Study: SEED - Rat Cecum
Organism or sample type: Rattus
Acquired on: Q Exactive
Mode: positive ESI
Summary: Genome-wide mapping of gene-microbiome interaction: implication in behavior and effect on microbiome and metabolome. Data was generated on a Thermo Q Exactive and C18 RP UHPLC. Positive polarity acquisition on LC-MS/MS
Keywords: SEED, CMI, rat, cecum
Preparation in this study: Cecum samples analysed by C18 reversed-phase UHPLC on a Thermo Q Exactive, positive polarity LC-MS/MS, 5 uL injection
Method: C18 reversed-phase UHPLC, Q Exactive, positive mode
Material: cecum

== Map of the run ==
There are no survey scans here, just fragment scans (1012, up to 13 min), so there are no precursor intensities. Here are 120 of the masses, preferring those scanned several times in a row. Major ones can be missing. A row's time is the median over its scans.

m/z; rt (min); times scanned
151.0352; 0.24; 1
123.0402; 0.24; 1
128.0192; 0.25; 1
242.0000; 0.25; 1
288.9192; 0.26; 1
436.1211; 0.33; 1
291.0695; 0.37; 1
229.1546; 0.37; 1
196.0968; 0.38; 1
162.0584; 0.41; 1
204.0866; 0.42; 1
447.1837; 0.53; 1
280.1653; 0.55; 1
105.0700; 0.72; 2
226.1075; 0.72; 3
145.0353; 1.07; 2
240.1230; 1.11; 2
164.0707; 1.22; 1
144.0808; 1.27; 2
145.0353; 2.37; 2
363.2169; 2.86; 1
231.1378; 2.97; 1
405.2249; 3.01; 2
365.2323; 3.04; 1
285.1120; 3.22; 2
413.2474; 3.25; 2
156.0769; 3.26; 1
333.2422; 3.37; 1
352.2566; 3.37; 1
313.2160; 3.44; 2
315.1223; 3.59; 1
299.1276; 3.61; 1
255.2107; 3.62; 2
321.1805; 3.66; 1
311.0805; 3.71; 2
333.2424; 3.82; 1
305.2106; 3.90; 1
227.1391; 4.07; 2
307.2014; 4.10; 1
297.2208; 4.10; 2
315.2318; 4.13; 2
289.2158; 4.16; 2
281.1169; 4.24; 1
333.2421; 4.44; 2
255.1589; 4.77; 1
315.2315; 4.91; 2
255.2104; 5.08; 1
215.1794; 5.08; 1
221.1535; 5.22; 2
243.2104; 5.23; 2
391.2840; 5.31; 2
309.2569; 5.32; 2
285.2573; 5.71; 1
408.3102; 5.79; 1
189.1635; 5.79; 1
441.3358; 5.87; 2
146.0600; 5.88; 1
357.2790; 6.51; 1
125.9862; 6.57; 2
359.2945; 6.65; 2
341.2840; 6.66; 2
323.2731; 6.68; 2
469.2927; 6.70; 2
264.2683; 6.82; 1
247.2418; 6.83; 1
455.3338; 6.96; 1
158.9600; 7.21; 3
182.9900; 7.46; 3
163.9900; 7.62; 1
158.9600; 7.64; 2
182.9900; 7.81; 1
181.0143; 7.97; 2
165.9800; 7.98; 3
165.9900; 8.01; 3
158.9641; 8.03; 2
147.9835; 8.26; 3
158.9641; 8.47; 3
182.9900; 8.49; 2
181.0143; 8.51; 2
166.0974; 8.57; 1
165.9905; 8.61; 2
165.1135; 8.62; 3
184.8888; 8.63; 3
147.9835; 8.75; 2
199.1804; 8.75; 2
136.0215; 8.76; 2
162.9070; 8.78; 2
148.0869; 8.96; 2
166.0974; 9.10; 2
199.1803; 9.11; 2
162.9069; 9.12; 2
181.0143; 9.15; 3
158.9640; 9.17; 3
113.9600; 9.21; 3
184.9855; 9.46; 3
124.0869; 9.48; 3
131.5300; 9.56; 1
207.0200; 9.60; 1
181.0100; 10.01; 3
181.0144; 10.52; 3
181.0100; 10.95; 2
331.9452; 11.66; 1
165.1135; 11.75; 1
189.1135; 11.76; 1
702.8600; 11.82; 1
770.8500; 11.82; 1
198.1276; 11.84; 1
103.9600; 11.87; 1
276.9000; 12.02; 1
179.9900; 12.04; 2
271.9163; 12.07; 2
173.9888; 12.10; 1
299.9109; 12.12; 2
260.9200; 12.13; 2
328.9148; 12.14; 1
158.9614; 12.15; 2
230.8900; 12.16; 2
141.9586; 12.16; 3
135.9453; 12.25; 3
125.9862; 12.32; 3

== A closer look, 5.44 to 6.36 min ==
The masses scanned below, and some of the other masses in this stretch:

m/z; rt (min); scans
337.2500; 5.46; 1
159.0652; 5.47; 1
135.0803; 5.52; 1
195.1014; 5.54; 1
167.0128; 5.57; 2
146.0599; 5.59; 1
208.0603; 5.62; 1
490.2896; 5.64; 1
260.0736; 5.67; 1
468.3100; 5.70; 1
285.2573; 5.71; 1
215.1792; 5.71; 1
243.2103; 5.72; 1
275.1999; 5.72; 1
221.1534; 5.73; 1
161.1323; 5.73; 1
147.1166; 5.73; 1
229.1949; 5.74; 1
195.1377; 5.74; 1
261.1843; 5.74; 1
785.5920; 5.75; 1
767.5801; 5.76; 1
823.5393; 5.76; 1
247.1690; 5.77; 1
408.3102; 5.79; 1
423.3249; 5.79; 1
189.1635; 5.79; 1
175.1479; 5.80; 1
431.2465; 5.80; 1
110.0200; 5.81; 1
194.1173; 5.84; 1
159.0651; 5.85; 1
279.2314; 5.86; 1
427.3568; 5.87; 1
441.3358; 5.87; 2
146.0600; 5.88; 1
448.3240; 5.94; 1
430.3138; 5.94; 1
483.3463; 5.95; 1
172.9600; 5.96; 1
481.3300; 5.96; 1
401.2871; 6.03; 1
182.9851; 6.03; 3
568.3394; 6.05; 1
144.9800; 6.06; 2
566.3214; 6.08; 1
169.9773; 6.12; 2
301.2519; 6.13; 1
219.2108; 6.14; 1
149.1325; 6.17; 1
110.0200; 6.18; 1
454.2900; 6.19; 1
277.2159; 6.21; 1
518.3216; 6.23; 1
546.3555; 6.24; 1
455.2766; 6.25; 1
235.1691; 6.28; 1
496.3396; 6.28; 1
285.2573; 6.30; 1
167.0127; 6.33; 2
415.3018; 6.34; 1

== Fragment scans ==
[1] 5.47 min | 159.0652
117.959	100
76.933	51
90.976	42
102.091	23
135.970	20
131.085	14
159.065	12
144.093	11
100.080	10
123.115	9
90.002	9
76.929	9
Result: Reads as inorganic or metal-containing ion. (p = 0.80)

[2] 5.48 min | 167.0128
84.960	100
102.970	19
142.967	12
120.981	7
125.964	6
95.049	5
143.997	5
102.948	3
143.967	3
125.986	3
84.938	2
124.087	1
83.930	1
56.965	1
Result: Reads as inorganic or metal-containing ion. (p = 0.80)

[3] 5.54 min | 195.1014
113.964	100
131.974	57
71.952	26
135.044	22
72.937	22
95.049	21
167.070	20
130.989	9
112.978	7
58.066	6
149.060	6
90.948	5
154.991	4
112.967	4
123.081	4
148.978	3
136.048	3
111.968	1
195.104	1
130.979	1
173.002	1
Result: Likely formula C11H14O3 ([M+H]+, ion C11H15O3+). Some main peaks are unassigned, so the spectrum may be mixed.

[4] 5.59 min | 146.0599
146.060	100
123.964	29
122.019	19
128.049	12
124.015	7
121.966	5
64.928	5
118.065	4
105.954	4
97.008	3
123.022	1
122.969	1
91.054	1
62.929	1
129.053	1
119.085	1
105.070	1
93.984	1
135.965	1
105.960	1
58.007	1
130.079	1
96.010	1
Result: Ion formula C9H8NO+; adduct and structure open.

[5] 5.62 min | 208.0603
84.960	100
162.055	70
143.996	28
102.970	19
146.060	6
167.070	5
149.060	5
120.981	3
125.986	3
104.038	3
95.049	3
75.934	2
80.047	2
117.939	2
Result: Likely formula C10H9NO4 ([M+H]+, ion C10H10NO4+). Some main peaks are unassigned, so the spectrum may be mixed.

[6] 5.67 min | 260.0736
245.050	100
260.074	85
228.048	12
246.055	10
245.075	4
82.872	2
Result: Tentative composition C14H14NO2S+. (p = 0.53).
Peak formulas, by exact mass: 260.074 = C14H14NO2S+ precursor | 245.050 = C13H11NO2S+• | 228.048 = C13H10NOS+ (CH4O lost)

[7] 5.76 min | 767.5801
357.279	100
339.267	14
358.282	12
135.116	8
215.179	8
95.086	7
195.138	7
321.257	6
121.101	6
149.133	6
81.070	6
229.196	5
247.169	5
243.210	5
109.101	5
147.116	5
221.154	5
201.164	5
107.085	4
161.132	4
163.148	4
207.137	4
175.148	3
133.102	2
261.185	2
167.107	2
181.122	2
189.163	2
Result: [M+H]+ of C48H78O7; a weak lead is CC(CCC(=O)OC1CCC2(C)C(CCC3C2CC(O)C2(C)C(C(C)CCC(=O)O)CCC32)C1)C1CCC2C3CCC4CC(O)CCC4(C)C3CC(O)C12C or something close to it. (p = 0.51). Likely class: Steroids and steroid derivatives.
Peak formulas, by exact mass: 357.279 = C24H37O2+ | 339.267 = C24H35O+ | 321.257 = C24H33+ | 247.169 = C16H23O2+ | 243.210 = C18H27+ | 229.196 = C17H25+ | 221.154 = C14H21O2+ | 215.179 = C16H23+ | 207.137 = C13H19O2+ | 201.164 = C15H21+ | 195.138 = C12H19O2+ | 163.148 = C12H19+ | 161.132 = C12H17+ | 149.133 = C11H17+ | 147.116 = C11H15+ | 135.116 = C10H15+ | 121.101 = C9H13+ | 109.101 = C8H13+ | 107.085 = C8H11+ | 95.086 = C7H11+ | 81.070 = C6H9+

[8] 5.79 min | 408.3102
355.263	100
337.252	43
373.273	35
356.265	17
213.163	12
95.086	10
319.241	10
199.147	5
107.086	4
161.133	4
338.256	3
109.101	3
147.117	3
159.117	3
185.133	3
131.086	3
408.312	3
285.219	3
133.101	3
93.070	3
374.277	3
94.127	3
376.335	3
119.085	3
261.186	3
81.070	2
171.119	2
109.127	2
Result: Likely formula C24H38O4 ([M+NH4]+, ion C24H42NO4+). (p = 0.93). Likely class: Steroids and steroid derivatives.
Chance of each structure for C24H38O4 [M+NH4]+: 12alpha-hydroxy-3-oxo-5beta-cholan-24-oate, CC(CCC(=O)O)C1CCC2C3CCC4CC(=O)CCC4(C)C3CC(O)C12C (28%) | 7alpha-hydroxy-3-oxo-5beta-cholan-24-oate, CC(CCC(=O)O)C1CCC2C3C(O)CC4CC(=O)CCC4(C)C3CCC12C (21%) | CC(CCC(=O)O)C1CCC2C3CC(=O)C4CC(O)CCC4(C)C3CCC12C (3%) | not listed (48%)
Peak formulas, by exact mass: 408.312 = C24H42NO4+ precursor | 373.273 = C24H37O3+ (H2O + NH3 lost) | 355.263 = C24H35O2+ (2 H2O + NH3 lost) | 337.252 = C24H33O+ | 319.241 = C24H31+ | 213.163 = C16H21+ | 199.147 = C15H19+ | 107.086 = C8H11+ | 95.086 = C7H11+

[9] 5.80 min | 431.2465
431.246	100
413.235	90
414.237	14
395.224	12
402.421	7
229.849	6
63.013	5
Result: Candidate ion formulas, none certain: C25H36ClN2O2+, score 0.14. Losses from the precursor: H2O to 413.235.

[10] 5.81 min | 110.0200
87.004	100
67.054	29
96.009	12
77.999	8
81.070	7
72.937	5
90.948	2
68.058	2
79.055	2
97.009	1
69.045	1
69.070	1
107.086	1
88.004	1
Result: Not annotated.

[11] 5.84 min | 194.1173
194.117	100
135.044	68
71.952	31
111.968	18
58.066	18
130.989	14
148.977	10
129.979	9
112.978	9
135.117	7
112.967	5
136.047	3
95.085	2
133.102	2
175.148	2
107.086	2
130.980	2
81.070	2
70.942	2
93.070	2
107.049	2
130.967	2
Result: Likely formula C11H16NO2 ([M]+, ion C11H16NO2+).

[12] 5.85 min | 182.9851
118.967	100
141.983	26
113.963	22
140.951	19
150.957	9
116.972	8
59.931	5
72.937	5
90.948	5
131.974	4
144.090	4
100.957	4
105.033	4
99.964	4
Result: Reads as inorganic or metal-containing ion. (p = 0.80)

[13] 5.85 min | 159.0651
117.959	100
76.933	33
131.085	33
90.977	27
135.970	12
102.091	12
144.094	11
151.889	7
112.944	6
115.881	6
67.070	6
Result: Reads as inorganic or metal-containing ion. This scan alone may not settle the call. (p = 0.78)

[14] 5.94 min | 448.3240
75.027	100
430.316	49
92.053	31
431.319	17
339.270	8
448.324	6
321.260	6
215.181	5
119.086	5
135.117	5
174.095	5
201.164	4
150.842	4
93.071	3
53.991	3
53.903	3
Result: Tentative composition C27H46NO2S+. (p = 0.58).
Chance of each structure for C27H47NO3S [M+H-H2O]+: CSCCNC(=O)CCC(C)C1CCC2C3C(O)CC4CC(O)CCC4(C)C3CCC12C (41%) | CSCCNC(=O)CCC(C)C1CCC2C3CCC4CC(O)CCC4(C)C3CC(O)C12C (5%) | not listed (54%)
Peak formulas, by exact mass: 448.324 = C27H46NO2S+ precursor | 201.164 = C15H21+ | 174.095 = C8H16NOS+ | 135.117 = C10H15+ | 119.086 = C9H11+ | 92.053 = C3H10NS+ | 75.027 = C3H7S+

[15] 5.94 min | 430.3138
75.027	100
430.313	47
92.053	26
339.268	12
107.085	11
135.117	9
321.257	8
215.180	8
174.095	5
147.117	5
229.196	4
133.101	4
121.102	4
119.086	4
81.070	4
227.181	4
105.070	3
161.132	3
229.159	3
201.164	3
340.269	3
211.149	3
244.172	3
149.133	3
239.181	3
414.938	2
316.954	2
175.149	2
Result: Likely formula C27H47NO3S ([M+H-2H2O]+, ion C27H44NOS+). (p = 0.80).
Chance of each structure for C27H47NO3S [M+H-2H2O]+: CSCCNC(=O)CCC(C)C1CCC2C3C(O)CC4CC(O)CCC4(C)C3CCC12C (24%) | CSCCNC(=O)CCC(C)C1CCC2C3CC(O)C4CC(O)CCC4(C)C3CCC12C (in silico) (11%) | CSCCNC(=O)CCC(C)C1CCC2C3CCC4CC(O)CCC4(C)C3CC(O)C12C (4%) | not listed (61%)
Peak formulas, by exact mass: 430.313 = C27H44NOS+ precursor | 339.268 = C24H35O+ (C3H9NS lost) | 321.257 = C24H33+ | 229.196 = C17H25+ | 215.180 = C16H23+ | 174.095 = C8H16NOS+ | 147.117 = C11H15+ | 135.117 = C10H15+ | 133.101 = C10H13+ | 121.102 = C9H13+ | 119.086 = C9H11+ | 107.085 = C8H11+ | 92.053 = C3H10NS+ | 75.027 = C3H7S+

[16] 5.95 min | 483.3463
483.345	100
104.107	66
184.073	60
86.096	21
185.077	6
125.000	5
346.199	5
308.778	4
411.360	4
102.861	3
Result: By mass alone: 104.107 C5H14NO+, 86.096 C5H12N+. Possible markers: 104.107 (choline).

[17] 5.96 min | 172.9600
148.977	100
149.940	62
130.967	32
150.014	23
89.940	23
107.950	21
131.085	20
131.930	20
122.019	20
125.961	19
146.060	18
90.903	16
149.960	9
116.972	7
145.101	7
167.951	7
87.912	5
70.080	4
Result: Reads as inorganic or metal-containing ion. (p = 0.80)

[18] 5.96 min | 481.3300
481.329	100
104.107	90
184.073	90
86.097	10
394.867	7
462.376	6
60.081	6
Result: By mass alone: 104.107 C5H14NO+, 86.097 C5H12N+, 60.081 C3H10N+. Possible markers: 104.107 (choline).

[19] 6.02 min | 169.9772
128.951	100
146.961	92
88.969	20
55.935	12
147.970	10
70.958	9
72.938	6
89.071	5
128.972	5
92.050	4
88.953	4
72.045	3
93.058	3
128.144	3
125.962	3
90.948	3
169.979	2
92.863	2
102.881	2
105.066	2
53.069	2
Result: Reads as inorganic or metal-containing ion. (p = 0.80)

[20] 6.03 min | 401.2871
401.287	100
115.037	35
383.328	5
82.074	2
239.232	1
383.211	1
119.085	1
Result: Likely formula C20H42O6 ([M+Na]+, ion C20H42NaO6+). This scan alone may not settle the call. (p = 0.80).
Peak formulas, by exact mass: 401.287 = C20H42NaO6+ precursor | 115.037 = C3H8NaO3+

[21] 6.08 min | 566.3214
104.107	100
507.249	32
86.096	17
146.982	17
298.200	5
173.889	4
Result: A weak lead: LPC 20:4, C28H50NO7P, [M+Na]+. (p = 0.54).
Peak formulas, by exact mass: 507.249 = C25H41NaO7P+ (C3H9N lost) | 298.200 = C16H28NO4+ | 146.982 = C2H5NaO4P+ | 104.107 = C5H14NO+ | 86.096 = C5H12N+

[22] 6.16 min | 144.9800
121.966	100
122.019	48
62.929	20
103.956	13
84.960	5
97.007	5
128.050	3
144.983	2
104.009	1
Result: Reads as inorganic or metal-containing ion. (p = 0.80)

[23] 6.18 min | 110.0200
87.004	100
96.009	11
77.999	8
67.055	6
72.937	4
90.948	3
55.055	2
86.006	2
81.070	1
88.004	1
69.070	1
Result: Reads as inorganic or metal-containing ion. This scan alone may not settle the call. (p = 0.90)

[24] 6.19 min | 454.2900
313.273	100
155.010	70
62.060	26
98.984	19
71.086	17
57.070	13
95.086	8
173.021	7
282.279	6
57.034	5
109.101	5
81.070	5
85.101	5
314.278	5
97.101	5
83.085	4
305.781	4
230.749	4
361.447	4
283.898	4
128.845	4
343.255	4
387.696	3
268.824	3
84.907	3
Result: By mass alone: 109.101 C8H13+, 95.086 C7H11+, 81.070 C6H9+, 71.086 C5H11+, 62.060 C2H8NO+, 57.070 C4H9+, 57.034 C3H5O+.

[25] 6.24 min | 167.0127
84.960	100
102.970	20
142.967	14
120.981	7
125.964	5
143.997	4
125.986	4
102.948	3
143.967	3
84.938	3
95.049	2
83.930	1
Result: Reads as inorganic or metal-containing ion. (p = 0.80)

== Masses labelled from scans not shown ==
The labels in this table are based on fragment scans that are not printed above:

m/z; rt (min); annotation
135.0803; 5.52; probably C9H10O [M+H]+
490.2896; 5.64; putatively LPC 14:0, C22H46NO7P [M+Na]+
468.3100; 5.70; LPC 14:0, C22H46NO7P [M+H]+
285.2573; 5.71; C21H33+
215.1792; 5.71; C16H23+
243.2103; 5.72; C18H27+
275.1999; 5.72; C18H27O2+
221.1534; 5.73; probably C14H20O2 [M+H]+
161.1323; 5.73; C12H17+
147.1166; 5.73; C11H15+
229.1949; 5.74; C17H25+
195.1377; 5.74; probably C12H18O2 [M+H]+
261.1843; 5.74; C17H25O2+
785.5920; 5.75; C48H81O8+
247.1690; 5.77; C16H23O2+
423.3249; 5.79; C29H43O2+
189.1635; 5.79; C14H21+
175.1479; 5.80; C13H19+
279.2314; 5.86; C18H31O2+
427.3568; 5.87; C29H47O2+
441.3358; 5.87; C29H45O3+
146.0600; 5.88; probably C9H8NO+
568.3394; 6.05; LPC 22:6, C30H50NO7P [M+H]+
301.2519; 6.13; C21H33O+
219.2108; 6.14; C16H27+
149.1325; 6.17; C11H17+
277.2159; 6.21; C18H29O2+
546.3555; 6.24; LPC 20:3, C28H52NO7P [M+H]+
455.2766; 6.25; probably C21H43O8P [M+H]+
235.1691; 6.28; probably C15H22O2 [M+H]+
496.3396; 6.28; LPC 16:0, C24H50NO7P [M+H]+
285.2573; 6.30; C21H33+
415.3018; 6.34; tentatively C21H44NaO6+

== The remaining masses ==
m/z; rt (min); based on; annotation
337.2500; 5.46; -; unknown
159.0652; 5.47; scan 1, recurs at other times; probably an inorganic or metal-containing ion (perhaps background, or a peak's tail)
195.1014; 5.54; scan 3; probably C11H14O3 [M+H]+ (the spectrum may be mixed)
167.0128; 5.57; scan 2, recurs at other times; probably an inorganic or metal-containing ion (perhaps background, or a peak's tail)
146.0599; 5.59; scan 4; probably C9H8NO+
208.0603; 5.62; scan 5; probably C10H9NO4 [M+H]+ (the spectrum may be mixed)
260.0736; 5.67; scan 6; tentatively C14H14NO2S+
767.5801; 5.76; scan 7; tentatively CC(CCC(=O)OC1CCC2(C)C(CCC3C2CC(O)C2(C)C(C(C)CCC(=O)O)CCC32)C1)C1CCC2C3CCC4CC(O)CCC4(C)C3CC(O)C12C or an isomer, C48H78O7 [M+H]+
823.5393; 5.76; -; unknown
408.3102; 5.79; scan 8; probably C24H38O4 [M+NH4]+
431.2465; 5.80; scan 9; unknown
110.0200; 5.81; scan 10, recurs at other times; unknown (perhaps background, or a peak's tail)
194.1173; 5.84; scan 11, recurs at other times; probably C11H16NO2 [M]+ (perhaps background, or a peak's tail)
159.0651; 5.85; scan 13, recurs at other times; probably an inorganic or metal-containing ion (perhaps background, or a peak's tail)
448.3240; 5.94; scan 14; tentatively C27H46NO2S+
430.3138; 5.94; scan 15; probably C27H47NO3S [M+H-2H2O]+
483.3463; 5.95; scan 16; unknown
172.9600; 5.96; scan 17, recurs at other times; probably an inorganic or metal-containing ion (perhaps background, or a peak's tail)
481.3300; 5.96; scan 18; unknown
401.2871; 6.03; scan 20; probably C20H42O6 [M+Na]+
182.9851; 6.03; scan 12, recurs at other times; probably an inorganic or metal-containing ion (perhaps background, or a peak's tail)
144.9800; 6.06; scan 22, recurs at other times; probably an inorganic or metal-containing ion (perhaps background, or a peak's tail)
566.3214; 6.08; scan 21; tentatively LPC 20:4, C28H50NO7P [M+Na]+
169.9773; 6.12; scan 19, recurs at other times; probably an inorganic or metal-containing ion (perhaps background, or a peak's tail)
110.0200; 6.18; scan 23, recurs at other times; probably an inorganic or metal-containing ion (perhaps background, or a peak's tail)
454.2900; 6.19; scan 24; unknown
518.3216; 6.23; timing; probably [M+Na]+ of the molecule that gives 496.3396 (LPC 16:0)
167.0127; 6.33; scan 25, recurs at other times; probably an inorganic or metal-containing ion (perhaps background, or a peak's tail)

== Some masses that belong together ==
- At 6.28 min, 2 masses probably come from one molecule, LPC 16:0 (C24H50NO7P): 496.3396 [M+H]+ and 518.3216 [M+Na]+.